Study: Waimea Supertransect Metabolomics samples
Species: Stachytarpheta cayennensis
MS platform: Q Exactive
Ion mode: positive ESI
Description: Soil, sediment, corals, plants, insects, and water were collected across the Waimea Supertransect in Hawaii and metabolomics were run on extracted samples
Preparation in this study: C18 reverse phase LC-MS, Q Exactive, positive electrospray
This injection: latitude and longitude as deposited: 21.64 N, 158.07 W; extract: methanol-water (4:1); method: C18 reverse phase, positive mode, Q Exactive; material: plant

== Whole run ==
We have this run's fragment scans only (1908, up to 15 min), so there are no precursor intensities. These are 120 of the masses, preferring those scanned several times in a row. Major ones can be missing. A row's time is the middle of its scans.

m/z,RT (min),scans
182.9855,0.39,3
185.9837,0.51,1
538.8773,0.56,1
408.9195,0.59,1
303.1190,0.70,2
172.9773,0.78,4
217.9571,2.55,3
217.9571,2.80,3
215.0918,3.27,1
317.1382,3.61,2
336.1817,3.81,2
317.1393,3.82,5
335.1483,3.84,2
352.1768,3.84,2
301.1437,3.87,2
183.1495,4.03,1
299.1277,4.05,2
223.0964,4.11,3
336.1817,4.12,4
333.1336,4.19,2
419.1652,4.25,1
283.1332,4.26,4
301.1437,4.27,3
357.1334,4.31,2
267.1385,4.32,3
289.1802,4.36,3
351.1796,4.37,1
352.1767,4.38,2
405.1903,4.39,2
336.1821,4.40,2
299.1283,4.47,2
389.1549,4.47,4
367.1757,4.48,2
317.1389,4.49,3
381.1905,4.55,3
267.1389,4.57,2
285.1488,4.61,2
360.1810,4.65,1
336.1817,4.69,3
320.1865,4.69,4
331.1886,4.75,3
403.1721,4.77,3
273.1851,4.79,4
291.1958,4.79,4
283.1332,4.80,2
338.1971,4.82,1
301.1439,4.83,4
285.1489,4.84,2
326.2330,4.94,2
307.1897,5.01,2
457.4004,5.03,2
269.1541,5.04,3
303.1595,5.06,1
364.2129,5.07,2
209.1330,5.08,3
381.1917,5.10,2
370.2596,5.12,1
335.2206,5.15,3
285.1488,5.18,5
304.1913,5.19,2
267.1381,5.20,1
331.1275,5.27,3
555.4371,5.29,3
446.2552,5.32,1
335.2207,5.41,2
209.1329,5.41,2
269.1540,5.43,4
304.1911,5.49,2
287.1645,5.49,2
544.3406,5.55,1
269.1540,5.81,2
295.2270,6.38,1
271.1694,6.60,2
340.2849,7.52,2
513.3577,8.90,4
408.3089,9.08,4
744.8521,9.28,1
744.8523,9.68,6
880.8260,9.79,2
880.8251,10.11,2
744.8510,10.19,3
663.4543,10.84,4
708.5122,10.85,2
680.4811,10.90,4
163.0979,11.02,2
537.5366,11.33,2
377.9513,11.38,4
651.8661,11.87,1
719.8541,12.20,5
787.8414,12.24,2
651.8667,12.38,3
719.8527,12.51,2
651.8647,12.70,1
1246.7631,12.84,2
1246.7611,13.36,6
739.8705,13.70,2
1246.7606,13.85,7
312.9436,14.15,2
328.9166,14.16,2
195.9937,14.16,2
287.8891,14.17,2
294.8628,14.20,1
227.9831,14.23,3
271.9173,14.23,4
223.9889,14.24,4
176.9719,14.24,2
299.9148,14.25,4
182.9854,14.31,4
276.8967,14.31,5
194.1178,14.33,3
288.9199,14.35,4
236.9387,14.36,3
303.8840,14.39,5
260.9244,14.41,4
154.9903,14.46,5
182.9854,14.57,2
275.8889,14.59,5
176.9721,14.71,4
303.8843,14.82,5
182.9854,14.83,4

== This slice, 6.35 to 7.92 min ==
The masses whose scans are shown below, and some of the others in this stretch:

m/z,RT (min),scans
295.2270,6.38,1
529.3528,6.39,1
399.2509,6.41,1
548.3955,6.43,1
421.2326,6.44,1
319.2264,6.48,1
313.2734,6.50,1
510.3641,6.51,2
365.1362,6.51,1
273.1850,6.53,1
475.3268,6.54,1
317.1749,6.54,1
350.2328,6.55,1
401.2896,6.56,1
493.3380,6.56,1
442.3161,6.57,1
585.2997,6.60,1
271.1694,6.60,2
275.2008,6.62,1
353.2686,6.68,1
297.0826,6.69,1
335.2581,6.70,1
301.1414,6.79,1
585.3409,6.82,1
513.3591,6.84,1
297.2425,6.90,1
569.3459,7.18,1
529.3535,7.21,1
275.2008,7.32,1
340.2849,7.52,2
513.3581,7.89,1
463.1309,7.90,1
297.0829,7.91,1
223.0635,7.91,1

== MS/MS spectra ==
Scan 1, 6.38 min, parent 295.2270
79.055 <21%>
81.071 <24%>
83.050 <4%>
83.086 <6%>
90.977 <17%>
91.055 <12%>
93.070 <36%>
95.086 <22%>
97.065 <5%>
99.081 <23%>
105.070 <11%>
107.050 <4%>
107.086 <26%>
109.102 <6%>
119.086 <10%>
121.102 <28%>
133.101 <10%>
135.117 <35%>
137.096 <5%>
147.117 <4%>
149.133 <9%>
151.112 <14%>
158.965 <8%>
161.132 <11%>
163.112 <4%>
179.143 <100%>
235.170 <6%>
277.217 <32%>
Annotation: FA 18:3;O, C18H30O3, [M+H]+ (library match).
Assigned peaks:
  79.055 = C6H7+
  81.071 = C6H9+
  83.050 = C5H7O+
  83.086 = C6H11+
  91.055 = C7H7+
  93.070 = C7H9+
  95.086 = C7H11+
  97.065 = C6H9O+
  99.081 = C6H11O+
  105.070 = C8H9+
  107.050 = C7H7O+
  107.086 = C8H11+
  109.102 = C8H13+
  119.086 = C9H11+
  121.102 = C9H13+
  133.101 = C10H13+
  135.117 = C10H15+
  137.096 = C9H13O+
  147.117 = C11H15+
  149.133 = C11H17+
  151.112 = C10H15O+
  161.132 = C12H17+
  163.112 = C11H15O+
  179.143 = C12H19O+
  235.170 = C15H23O2+ loss of C3H8O
  277.217 = C18H29O2+ loss of H2O

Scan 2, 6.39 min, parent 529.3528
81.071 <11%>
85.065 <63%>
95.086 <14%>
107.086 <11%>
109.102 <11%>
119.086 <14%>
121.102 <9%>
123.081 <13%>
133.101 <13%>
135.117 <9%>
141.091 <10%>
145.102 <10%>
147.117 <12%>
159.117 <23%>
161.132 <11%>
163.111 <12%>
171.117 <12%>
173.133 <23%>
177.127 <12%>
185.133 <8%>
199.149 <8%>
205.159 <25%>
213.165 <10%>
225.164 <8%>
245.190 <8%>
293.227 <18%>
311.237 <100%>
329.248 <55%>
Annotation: Ion formula C32H49O6+; adduct and structure open.
Assigned peaks:
  81.071 = C6H9+
  85.065 = C5H9O+
  95.086 = C7H11+
  107.086 = C8H11+
  109.102 = C8H13+
  119.086 = C9H11+
  121.102 = C9H13+
  123.081 = C8H11O+
  133.101 = C10H13+
  135.117 = C10H15+
  141.091 = C8H13O2+
  145.102 = C11H13+
  147.117 = C11H15+
  159.117 = C12H15+
  161.132 = C12H17+
  163.111 = C11H15O+
  171.117 = C13H15+
  173.133 = C13H17+
  185.133 = C14H17+
  199.149 = C15H19+
  205.159 = C14H21O+
  213.165 = C16H21+
  225.164 = C17H21+
  245.190 = C17H25O+
  293.227 = C22H29+
  311.237 = C22H31O+
  329.248 = C22H33O2+

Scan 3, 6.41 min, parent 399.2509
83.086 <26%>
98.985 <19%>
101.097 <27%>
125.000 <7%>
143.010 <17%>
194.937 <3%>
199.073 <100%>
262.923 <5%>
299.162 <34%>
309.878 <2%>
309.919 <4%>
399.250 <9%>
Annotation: Tentative: Tri(butoxyethyl)phosphate (C18H39O7P, [M+H]+), CCCCOCCOP(=O)(OCCOCCCC)OCCOCCCC, or a close isomer. Belongs to Organic phosphoric acids and derivatives.
Assigned peaks:
  83.086 = C6H11+
  98.985 = H4O4P+
  101.097 = C6H13O+
  125.000 = C2H6O4P+
  143.010 = C2H8O5P+
  199.073 = C6H16O5P+
  299.162 = C12H28O6P+
  399.250 = precursor

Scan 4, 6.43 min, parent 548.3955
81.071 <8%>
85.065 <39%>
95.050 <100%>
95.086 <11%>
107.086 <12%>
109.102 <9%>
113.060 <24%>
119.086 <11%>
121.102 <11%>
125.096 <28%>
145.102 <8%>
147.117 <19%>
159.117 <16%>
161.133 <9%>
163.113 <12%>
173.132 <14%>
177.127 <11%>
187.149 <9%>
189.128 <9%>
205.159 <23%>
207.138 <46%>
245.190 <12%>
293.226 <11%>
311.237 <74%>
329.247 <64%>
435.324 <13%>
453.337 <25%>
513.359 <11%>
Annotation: C32H54NO6+; most likely C32H50O6 as [M+NH4]+. No structure assigned.
Assigned peaks:
  81.071 = C6H9+
  85.065 = C5H9O+
  95.050 = C6H7O+
  95.086 = C7H11+
  107.086 = C8H11+
  109.102 = C8H13+
  113.060 = C6H9O2+
  119.086 = C9H11+
  121.102 = C9H13+
  125.096 = C8H13O+
  145.102 = C11H13+
  147.117 = C11H15+
  159.117 = C12H15+
  161.133 = C12H17+
  163.113 = C11H15O+
  173.132 = C13H17+
  187.149 = C14H19+
  189.128 = C13H17O+
  205.159 = C14H21O+
  207.138 = C13H19O2+
  245.190 = C17H25O+
  311.237 = C22H31O+
  329.247 = C22H33O2+
  453.337 = C30H45O3+
  513.359 = C32H49O5+ loss of H2O + NH3

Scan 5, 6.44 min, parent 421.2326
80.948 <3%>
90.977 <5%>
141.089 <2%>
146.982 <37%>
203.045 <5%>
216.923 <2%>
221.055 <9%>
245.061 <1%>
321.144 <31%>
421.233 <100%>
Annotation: Comes out with scan 3, and together they fit one molecule, C18H39O7P, as [M+H]+ there and [M+Na]+ here. That would make the ion C18H39NaO7P+.
Ranked candidates for C18H39O7P [M+Na]+:
  Tri(butoxyethyl)phosphate, CCCCOCCOP(=O)(OCCOCCCC)OCCOCCCC: 0.17
  other: 0.83
Assigned peaks:
  141.089 = C6H14NaO2+
  146.982 = C2H5NaO4P+
  203.045 = C6H13NaO4P+
  221.055 = C6H15NaO5P+
  321.144 = C12H27NaO6P+
  421.233 = precursor

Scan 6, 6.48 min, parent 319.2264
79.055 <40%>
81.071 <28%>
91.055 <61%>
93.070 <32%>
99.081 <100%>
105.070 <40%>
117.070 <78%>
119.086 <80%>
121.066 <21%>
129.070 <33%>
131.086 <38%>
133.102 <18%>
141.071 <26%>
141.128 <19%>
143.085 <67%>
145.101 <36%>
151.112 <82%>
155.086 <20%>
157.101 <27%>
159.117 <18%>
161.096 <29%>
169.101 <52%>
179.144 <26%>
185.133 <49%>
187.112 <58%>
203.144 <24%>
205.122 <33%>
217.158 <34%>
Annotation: Ion formula C20H31O3+; adduct and structure open.
Assigned peaks:
  79.055 = C6H7+
  81.071 = C6H9+
  91.055 = C7H7+
  93.070 = C7H9+
  99.081 = C6H11O+
  105.070 = C8H9+
  117.070 = C9H9+
  119.086 = C9H11+
  121.066 = C8H9O+
  129.070 = C10H9+
  131.086 = C10H11+
  133.102 = C10H13+
  141.071 = C11H9+
  141.128 = C9H17O+
  143.085 = C11H11+
  145.101 = C11H13+
  151.112 = C10H15O+
  155.086 = C12H11+
  157.101 = C12H13+
  159.117 = C12H15+
  161.096 = C11H13O+
  169.101 = C13H13+
  179.144 = C12H19O+
  185.133 = C14H17+
  187.112 = C13H15O+
  203.144 = C14H19O+
  205.122 = C13H17O2+

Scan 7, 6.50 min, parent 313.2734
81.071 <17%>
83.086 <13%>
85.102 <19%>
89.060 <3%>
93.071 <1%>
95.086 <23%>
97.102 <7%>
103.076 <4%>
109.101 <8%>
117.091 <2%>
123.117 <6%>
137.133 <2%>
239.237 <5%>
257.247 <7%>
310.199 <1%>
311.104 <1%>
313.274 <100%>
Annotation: Ion formula C19H37O3+; adduct and structure open. Likely class: Glycerolipids.
Assigned peaks:
  81.071 = C6H9+
  83.086 = C6H11+
  85.102 = C6H13+
  93.071 = C7H9+
  95.086 = C7H11+
  97.102 = C7H13+
  103.076 = C5H11O2+
  109.101 = C8H13+
  117.091 = C6H13O2+
  123.117 = C9H15+
  137.133 = C10H17+
  239.237 = C16H31O+ loss of C3H6O2
  313.274 = precursor

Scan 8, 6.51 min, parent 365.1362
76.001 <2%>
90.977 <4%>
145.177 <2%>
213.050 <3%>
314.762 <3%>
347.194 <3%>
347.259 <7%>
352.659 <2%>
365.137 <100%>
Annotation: Ion formula C20H22NaO5+; adduct and structure open. This ion alone may not settle the call.

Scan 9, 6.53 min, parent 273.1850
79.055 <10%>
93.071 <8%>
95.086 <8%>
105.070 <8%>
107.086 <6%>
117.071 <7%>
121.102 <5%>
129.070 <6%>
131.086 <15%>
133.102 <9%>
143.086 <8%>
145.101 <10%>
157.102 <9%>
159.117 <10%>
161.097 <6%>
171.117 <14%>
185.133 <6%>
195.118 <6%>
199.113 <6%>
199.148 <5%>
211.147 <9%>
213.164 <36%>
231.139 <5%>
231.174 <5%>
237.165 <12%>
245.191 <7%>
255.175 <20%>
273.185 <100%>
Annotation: Ion formula C18H25O2+; adduct and structure open.
Assigned peaks:
  79.055 = C6H7+
  93.071 = C7H9+
  95.086 = C7H11+
  105.070 = C8H9+
  107.086 = C8H11+
  117.071 = C9H9+
  121.102 = C9H13+
  129.070 = C10H9+
  131.086 = C10H11+
  133.102 = C10H13+
  143.086 = C11H11+
  145.101 = C11H13+
  157.102 = C12H13+
  159.117 = C12H15+
  161.097 = C11H13O+
  171.117 = C13H15+
  185.133 = C14H17+ loss of C4H8O2
  195.118 = C15H15+
  199.113 = C14H15O+ loss of C4H10O
  213.164 = C16H21+ loss of C2H4O2
  231.139 = C15H19O2+ loss of C3H6
  237.165 = C18H21+ loss of 2 H2O
  245.191 = C17H25O+ loss of CO
  255.175 = C18H23O+ loss of H2O
  273.185 = precursor

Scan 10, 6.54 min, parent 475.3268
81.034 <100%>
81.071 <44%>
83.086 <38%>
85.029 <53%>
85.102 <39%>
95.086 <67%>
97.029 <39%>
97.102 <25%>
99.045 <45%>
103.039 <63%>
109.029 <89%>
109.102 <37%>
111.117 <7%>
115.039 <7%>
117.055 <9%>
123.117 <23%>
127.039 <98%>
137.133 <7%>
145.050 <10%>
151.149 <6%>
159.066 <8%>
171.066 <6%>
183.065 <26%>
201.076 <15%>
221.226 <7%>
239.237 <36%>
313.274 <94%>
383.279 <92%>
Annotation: Ion formula C25H47O8+; adduct and structure open. This ion alone may not settle the call.
Assigned peaks:
  81.034 = C5H5O+
  81.071 = C6H9+
  83.086 = C6H11+
  85.029 = C4H5O2+
  85.102 = C6H13+
  95.086 = C7H11+
  97.029 = C5H5O2+
  97.102 = C7H13+
  99.045 = C5H7O2+
  103.039 = C4H7O3+
  109.029 = C6H5O2+
  109.102 = C8H13+
  111.117 = C8H15+
  115.039 = C5H7O3+
  117.055 = C5H9O3+
  123.117 = C9H15+
  127.039 = C6H7O3+
  137.133 = C10H17+
  145.050 = C6H9O4+
  151.149 = C11H19+
  159.066 = C7H11O4+
  171.066 = C8H11O4+
  183.065 = C9H11O4+
  201.076 = C9H13O5+
  221.226 = C16H29+
  239.237 = C16H31O+
  313.274 = C19H37O3+
  383.279 = C22H39O5+ loss of C3H8O3

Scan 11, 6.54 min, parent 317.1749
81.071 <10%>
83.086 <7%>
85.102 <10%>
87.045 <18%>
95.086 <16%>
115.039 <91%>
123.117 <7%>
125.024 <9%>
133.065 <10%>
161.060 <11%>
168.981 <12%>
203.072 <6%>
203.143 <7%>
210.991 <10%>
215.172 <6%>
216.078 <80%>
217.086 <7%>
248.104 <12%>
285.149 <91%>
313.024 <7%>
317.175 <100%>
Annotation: Ion formula C19H25O4+; adduct and structure open.
Assigned peaks:
  81.071 = C6H9+
  83.086 = C6H11+
  85.102 = C6H13+
  87.045 = C4H7O2+
  95.086 = C7H11+
  115.039 = C5H7O3+
  123.117 = C9H15+
  125.024 = C6H5O3+
  133.065 = C9H9O+
  161.060 = C10H9O2+
  203.072 = C12H11O3+
  203.143 = C14H19O+
  216.078 = C13H12O3+•
  217.086 = C13H13O3+
  248.104 = C14H16O4+•
  285.149 = C18H21O3+ loss of CH4O
  317.175 = precursor

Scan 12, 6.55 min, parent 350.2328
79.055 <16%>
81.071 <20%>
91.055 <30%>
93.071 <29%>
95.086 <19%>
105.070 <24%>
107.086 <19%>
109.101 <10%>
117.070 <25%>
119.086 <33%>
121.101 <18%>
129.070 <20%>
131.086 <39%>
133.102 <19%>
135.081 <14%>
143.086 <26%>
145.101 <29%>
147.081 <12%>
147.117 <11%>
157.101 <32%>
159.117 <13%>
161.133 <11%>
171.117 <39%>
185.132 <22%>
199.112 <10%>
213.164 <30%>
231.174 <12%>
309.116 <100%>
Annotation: C20H32NO4+; most likely C20H28O4 as [M+NH4]+. No structure assigned.
Assigned peaks:
  79.055 = C6H7+
  81.071 = C6H9+
  91.055 = C7H7+
  93.071 = C7H9+
  95.086 = C7H11+
  105.070 = C8H9+
  107.086 = C8H11+
  109.101 = C8H13+
  117.070 = C9H9+
  119.086 = C9H11+
  121.101 = C9H13+
  129.070 = C10H9+
  131.086 = C10H11+
  133.102 = C10H13+
  135.081 = C9H11O+
  143.086 = C11H11+
  145.101 = C11H13+
  147.081 = C10H11O+
  147.117 = C11H15+
  157.101 = C12H13+
  159.117 = C12H15+
  161.133 = C12H17+
  171.117 = C13H15+
  213.164 = C16H21+
  231.174 = C16H23O+

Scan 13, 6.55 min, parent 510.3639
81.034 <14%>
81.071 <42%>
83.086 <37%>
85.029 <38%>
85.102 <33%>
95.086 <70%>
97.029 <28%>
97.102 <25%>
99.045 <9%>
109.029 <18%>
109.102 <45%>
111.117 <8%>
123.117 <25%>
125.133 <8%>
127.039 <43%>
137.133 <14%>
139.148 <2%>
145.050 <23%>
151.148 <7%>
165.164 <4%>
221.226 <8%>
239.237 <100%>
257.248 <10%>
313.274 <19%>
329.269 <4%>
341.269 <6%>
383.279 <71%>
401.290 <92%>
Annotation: C25H52NO9+; most likely C25H48O9 as [M+NH4]+. No structure assigned.
Ranked candidates for C25H48O9 [M+NH4]+:
  CCCCCCCCCCCCCCCC(=O)OCC1OC(OCC(O)CO)C(O)C(O)C1O: 0.14
  CCCCCCCCCCCCCCCC(=O)OCC1OC(OC(CO)CO)C(O)C(O)C1O (in silico): 0.03
  other: 0.83
Assigned peaks:
  81.034 = C5H5O+
  81.071 = C6H9+
  83.086 = C6H11+
  85.029 = C4H5O2+
  85.102 = C6H13+
  95.086 = C7H11+
  97.029 = C5H5O2+
  97.102 = C7H13+
  99.045 = C5H7O2+
  109.029 = C6H5O2+
  109.102 = C8H13+
  111.117 = C8H15+
  123.117 = C9H15+
  125.133 = C9H17+
  127.039 = C6H7O3+
  137.133 = C10H17+
  145.050 = C6H9O4+
  151.148 = C11H19+
  165.164 = C12H21+
  221.226 = C16H29+
  239.237 = C16H31O+
  257.248 = C16H33O2+
  313.274 = C19H37O3+
  383.279 = C22H39O5+
  401.290 = C22H41O6+

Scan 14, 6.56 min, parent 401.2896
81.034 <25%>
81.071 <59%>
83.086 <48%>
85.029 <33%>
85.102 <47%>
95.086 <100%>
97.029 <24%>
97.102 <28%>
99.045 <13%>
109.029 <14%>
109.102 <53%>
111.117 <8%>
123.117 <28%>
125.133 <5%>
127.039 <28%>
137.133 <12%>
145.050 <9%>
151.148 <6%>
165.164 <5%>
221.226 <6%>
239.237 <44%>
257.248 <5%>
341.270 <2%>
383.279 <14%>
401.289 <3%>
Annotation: Ion formula C22H41O6+; adduct and structure open.
Assigned peaks:
  81.034 = C5H5O+
  81.071 = C6H9+
  83.086 = C6H11+
  85.029 = C4H5O2+
  85.102 = C6H13+
  95.086 = C7H11+
  97.029 = C5H5O2+
  97.102 = C7H13+
  99.045 = C5H7O2+
  109.029 = C6H5O2+
  109.102 = C8H13+
  111.117 = C8H15+
  123.117 = C9H15+
  125.133 = C9H17+
  127.039 = C6H7O3+
  137.133 = C10H17+
  145.050 = C6H9O4+
  151.148 = C11H19+
  165.164 = C12H21+
  221.226 = C16H29+
  239.237 = C16H31O+
  257.248 = C16H33O2+
  383.279 = C22H39O5+ loss of H2O
  401.289 = precursor

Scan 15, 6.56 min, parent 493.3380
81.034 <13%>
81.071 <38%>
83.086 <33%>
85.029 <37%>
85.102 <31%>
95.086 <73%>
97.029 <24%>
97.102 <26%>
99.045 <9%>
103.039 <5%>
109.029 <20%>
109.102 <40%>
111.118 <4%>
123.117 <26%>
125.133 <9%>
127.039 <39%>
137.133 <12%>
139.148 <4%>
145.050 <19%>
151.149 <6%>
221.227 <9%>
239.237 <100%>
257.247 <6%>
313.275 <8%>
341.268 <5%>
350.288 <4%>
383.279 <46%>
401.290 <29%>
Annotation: Comes out with scan 13, and the two masses fit one molecule, C25H48O9, as [M+NH4]+ there and [M+H]+ here. That would make the ion C25H49O9+.
Assigned peaks:
  81.034 = C5H5O+
  81.071 = C6H9+
  83.086 = C6H11+
  85.029 = C4H5O2+
  85.102 = C6H13+
  95.086 = C7H11+
  97.029 = C5H5O2+
  97.102 = C7H13+
  99.045 = C5H7O2+
  103.039 = C4H7O3+
  109.029 = C6H5O2+
  109.102 = C8H13+
  111.118 = C8H15+
  123.117 = C9H15+
  125.133 = C9H17+
  127.039 = C6H7O3+
  137.133 = C10H17+
  139.148 = C10H19+
  145.050 = C6H9O4+
  151.149 = C11H19+
  221.227 = C16H29+
  239.237 = C16H31O+
  313.275 = C19H37O3+
  383.279 = C22H39O5+
  401.290 = C22H41O6+ loss of C3H8O3

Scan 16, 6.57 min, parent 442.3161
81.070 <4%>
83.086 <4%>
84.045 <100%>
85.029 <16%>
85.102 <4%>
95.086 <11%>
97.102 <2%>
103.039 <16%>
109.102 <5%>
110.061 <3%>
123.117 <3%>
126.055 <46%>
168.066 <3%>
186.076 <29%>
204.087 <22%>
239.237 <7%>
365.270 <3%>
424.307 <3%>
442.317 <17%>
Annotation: Ion formula C24H44NO6+; adduct and structure open.
Ranked candidates:
  CCCCCCCCCCCCCCCC(=O)N(C(C)=O)C1C(O)OC(CO)C(O)C1O as [M+H-H2O]+ (in silico): 0.10
  CCCCCCCCCCCCCCCC(=O)OCC(O)COC(=O)C1CCC(=O)N1 as [M+H]+: 0.03
  other: 0.87
Assigned peaks:
  81.070 = C6H9+
  83.086 = C6H11+
  84.045 = C4H6NO+
  85.029 = C4H5O2+
  85.102 = C6H13+
  95.086 = C7H11+
  103.039 = C4H7O3+
  109.102 = C8H13+
  126.055 = C6H8NO2+
  186.076 = C8H12NO4+
  204.087 = C8H14NO5+
  239.237 = C16H31O+
  442.317 = precursor

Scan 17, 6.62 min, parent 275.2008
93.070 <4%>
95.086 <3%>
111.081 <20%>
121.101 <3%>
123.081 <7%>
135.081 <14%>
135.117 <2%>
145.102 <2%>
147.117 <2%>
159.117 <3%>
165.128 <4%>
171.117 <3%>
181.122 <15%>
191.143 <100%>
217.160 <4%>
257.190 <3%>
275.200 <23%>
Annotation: Ion formula C18H27O2+; adduct and structure open.
Assigned peaks:
  111.081 = C7H11O+
  123.081 = C8H11O+
  135.081 = C9H11O+
  181.122 = C11H17O2+ loss of C7H10
  191.143 = C13H19O+ loss of C5H8O
  275.200 = precursor

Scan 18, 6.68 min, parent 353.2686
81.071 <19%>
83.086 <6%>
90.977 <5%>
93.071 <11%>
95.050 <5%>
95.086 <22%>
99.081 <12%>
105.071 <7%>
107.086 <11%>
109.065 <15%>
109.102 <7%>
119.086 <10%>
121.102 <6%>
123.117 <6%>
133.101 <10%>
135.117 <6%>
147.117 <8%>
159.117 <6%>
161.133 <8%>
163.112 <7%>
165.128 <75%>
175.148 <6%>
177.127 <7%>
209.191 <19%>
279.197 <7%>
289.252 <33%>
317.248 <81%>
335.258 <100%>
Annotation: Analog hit: FA 18:2;O | [M+H]+ | delta +56.0262 | +C3H4O. That gives C21H36O4 ([M+H]+). Treat the relationship as a lead only.
Assigned peaks:
  81.071 = C6H9+
  83.086 = C6H11+
  93.071 = C7H9+
  95.086 = C7H11+
  99.081 = C6H11O+
  105.071 = C8H9+
  107.086 = C8H11+
  109.102 = C8H13+
  119.086 = C9H11+
  121.102 = C9H13+
  123.117 = C9H15+
  133.101 = C10H13+
  135.117 = C10H15+
  147.117 = C11H15+
  159.117 = C12H15+
  161.133 = C12H17+
  163.112 = C11H15O+
  165.128 = C11H17O+
  175.148 = C13H19+
  177.127 = C12H17O+
  279.197 = C17H27O3+ loss of C4H10O
  289.252 = C20H33O+ loss of CH2O2 + H2O
  317.248 = C21H33O2+ loss of 2 H2O
  335.258 = C21H35O3+ loss of H2O

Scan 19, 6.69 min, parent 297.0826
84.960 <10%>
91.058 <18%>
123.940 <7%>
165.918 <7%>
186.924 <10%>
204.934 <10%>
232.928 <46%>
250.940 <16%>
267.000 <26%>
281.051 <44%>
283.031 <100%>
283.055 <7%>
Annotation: Reads as siloxane background ion. A better scan would help confirm this.

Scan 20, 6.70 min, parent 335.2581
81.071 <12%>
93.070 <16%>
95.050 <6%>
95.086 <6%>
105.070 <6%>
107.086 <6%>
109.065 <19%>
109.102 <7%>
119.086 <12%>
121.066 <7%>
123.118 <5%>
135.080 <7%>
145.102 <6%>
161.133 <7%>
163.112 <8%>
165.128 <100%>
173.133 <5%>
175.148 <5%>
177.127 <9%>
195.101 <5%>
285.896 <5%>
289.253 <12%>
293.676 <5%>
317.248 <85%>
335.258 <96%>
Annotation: Elutes with scan 18, and the two masses fit one molecule, C21H36O4, as [M+H]+ there and [M+H-H2O]+ here. The ion is then C21H35O3+.
Assigned peaks:
  81.071 = C6H9+
  93.070 = C7H9+
  95.050 = C6H7O+
  95.086 = C7H11+
  105.070 = C8H9+
  107.086 = C8H11+
  109.065 = C7H9O+
  109.102 = C8H13+
  119.086 = C9H11+
  121.066 = C8H9O+
  123.118 = C9H15+
  135.080 = C9H11O+
  145.102 = C11H13+
  161.133 = C12H17+
  163.112 = C11H15O+
  165.128 = C11H17O+
  173.133 = C13H17+
  177.127 = C12H17O+
  289.253 = C20H33O+ loss of CH2O2
  317.248 = C21H33O2+ loss of H2O
  335.258 = precursor

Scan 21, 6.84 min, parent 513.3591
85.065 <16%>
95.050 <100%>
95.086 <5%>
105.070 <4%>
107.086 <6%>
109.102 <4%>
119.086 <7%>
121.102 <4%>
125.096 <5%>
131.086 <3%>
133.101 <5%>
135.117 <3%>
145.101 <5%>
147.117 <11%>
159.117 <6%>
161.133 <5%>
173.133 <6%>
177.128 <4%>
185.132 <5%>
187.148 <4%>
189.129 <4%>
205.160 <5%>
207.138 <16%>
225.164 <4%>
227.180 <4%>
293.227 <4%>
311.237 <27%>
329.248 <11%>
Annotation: Ion formula C32H49O5+; adduct and structure open.
Assigned peaks:
  85.065 = C5H9O+
  95.050 = C6H7O+
  95.086 = C7H11+
  105.070 = C8H9+
  107.086 = C8H11+
  119.086 = C9H11+
  125.096 = C8H13O+
  133.101 = C10H13+
  145.101 = C11H13+
  147.117 = C11H15+
  159.117 = C12H15+
  161.133 = C12H17+
  173.133 = C13H17+
  177.128 = C12H17O+
  185.132 = C14H17+
  187.148 = C14H19+
  205.160 = C14H21O+
  207.138 = C13H19O2+
  293.227 = C22H29+
  311.237 = C22H31O+
  329.248 = C22H33O2+

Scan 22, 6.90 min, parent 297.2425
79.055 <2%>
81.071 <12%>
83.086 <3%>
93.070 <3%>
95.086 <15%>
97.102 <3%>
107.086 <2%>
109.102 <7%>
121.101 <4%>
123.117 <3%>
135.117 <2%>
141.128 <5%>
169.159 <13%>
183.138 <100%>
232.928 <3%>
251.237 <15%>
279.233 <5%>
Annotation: Ion formula C18H33O3+; adduct and structure open.
Assigned peaks:
  81.071 = C6H9+
  95.086 = C7H11+
  109.102 = C8H13+
  141.128 = C9H17O+
  169.159 = C11H21O+
  183.138 = C11H19O2+
  251.237 = C17H31O+ loss of CH2O2
  279.233 = C18H31O2+ loss of H2O

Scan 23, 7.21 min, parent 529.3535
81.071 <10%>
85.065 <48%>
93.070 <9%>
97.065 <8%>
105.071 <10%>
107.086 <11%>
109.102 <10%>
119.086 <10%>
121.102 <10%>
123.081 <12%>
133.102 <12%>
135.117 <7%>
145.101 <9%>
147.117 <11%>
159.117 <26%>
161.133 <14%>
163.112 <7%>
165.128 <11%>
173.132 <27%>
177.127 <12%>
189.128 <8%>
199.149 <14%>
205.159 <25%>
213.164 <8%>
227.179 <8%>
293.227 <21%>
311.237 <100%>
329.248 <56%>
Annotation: Ion formula C32H49O6+; adduct and structure open.
Assigned peaks:
  81.071 = C6H9+
  85.065 = C5H9O+
  93.070 = C7H9+
  97.065 = C6H9O+
  105.071 = C8H9+
  107.086 = C8H11+
  109.102 = C8H13+
  119.086 = C9H11+
  121.102 = C9H13+
  123.081 = C8H11O+
  133.102 = C10H13+
  135.117 = C10H15+
  145.101 = C11H13+
  147.117 = C11H15+
  159.117 = C12H15+
  161.133 = C12H17+
  163.112 = C11H15O+
  165.128 = C11H17O+
  173.132 = C13H17+
  177.127 = C12H17O+
  189.128 = C13H17O+
  199.149 = C15H19+
  205.159 = C14H21O+
  213.164 = C16H21+
  227.179 = C17H23+
  293.227 = C22H29+
  311.237 = C22H31O+
  329.248 = C22H33O2+

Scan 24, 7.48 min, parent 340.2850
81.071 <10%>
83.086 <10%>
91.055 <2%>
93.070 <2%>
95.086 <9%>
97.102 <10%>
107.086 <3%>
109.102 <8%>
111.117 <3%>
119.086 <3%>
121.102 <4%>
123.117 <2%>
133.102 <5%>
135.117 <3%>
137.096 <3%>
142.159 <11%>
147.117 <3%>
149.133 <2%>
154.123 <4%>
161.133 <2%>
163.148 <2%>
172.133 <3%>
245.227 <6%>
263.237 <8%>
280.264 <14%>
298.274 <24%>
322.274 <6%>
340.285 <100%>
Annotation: Ion formula C20H38NO3+; adduct and structure open.
Assigned peaks:
  81.071 = C6H9+
  83.086 = C6H11+
  91.055 = C7H7+
  93.070 = C7H9+
  95.086 = C7H11+
  97.102 = C7H13+
  107.086 = C8H11+
  109.102 = C8H13+
  111.117 = C8H15+
  119.086 = C9H11+
  121.102 = C9H13+
  123.117 = C9H15+
  133.102 = C10H13+
  135.117 = C10H15+
  137.096 = C9H13O+
  142.159 = C9H20N+
  147.117 = C11H15+
  149.133 = C11H17+
  154.123 = C9H16NO+
  161.133 = C12H17+
  163.148 = C12H19+
  172.133 = C9H18NO2+
  245.227 = C18H29+
  263.237 = C18H31O+ loss of C2H7NO2
  280.264 = C18H34NO+ loss of C2H4O2
  298.274 = C18H36NO2+ loss of C2H2O
  340.285 = precursor

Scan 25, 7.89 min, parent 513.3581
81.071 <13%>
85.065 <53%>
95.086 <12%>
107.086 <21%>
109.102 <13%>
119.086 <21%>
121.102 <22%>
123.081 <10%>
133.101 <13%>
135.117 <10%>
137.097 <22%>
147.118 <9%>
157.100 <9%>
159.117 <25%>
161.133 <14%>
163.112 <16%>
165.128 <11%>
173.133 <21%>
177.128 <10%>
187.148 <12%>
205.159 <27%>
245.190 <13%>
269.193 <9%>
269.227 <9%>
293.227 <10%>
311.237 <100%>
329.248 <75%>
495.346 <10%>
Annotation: Ion formula C32H49O5+; adduct and structure open.
Assigned peaks:
  81.071 = C6H9+
  85.065 = C5H9O+
  95.086 = C7H11+
  107.086 = C8H11+
  109.102 = C8H13+
  119.086 = C9H11+
  121.102 = C9H13+
  123.081 = C8H11O+
  133.101 = C10H13+
  135.117 = C10H15+
  137.097 = C9H13O+
  147.118 = C11H15+
  159.117 = C12H15+
  161.133 = C12H17+
  163.112 = C11H15O+
  165.128 = C11H17O+
  173.133 = C13H17+
  177.128 = C12H17O+
  205.159 = C14H21O+
  245.190 = C17H25O+
  269.227 = C20H29+
  293.227 = C22H29+
  311.237 = C22H31O+
  329.248 = C22H33O2+

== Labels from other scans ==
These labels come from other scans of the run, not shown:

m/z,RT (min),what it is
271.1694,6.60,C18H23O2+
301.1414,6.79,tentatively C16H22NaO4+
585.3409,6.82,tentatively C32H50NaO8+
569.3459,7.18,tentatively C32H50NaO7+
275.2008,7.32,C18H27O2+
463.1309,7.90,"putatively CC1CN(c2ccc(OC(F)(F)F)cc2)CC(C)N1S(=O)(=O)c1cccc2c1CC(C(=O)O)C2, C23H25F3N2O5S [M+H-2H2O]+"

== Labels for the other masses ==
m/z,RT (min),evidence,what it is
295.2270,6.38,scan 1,"putatively FA 18:3;O, C18H30O3 [M+H]+"
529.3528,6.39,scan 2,C32H49O6+
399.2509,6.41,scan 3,"tentatively Tri(butoxyethyl)phosphate or an isomer, C18H39O7P [M+H]+, usually a lab contaminant"
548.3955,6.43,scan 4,probably C32H50O6 [M+NH4]+
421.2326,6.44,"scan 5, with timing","probably [M+Na]+ of the molecule that gives 399.2509 (tentatively Tri(butoxyethyl)phosphate or an isomer), usually a lab contaminant"
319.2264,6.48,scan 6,C20H31O3+
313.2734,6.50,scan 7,C19H37O3+
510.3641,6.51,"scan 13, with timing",probably [M+NH4]+ of the molecule that gives 493.3380 (C25H48O9)
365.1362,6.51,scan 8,probably C20H22NaO5+
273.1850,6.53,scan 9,C18H25O2+
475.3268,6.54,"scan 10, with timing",probably [M+H-H2O]+ of the molecule that gives 493.3380 (C25H48O9)
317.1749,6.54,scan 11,C19H25O4+
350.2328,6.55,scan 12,probably C20H28O4 [M+NH4]+
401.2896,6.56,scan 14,C22H41O6+
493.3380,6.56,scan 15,probably C25H48O9 [M+H]+
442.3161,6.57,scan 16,C24H44NO6+
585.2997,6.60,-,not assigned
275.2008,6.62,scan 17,C18H27O2+
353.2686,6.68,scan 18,probably C21H36O4 [M+H]+
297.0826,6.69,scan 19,probably a siloxane background ion
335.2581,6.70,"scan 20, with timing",probably [M+H-H2O]+ of the molecule that gives 353.2686 (C21H36O4)
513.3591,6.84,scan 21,C32H49O5+
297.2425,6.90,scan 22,C18H33O3+
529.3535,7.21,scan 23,C32H49O6+
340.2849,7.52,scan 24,C20H38NO3+
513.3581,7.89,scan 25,C32H49O5+
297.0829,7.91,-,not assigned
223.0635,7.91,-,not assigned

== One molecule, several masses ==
- At 6.41 min, 2 masses probably come from one molecule, tentatively Tri(butoxyethyl)phosphate or an isomer (C18H39O7P), usually a lab contaminant: 399.2509 [M+H]+ and 421.2326 [M+Na]+.
- At 6.56 min, 3 masses probably come from one molecule, C25H48O9: 493.3380 [M+H]+, 510.3641 [M+NH4]+ and 475.3268 [M+H-H2O]+.
- At 6.68 min, 2 masses probably come from one molecule, C21H36O4: 353.2686 [M+H]+ and 335.2581 [M+H-H2O]+.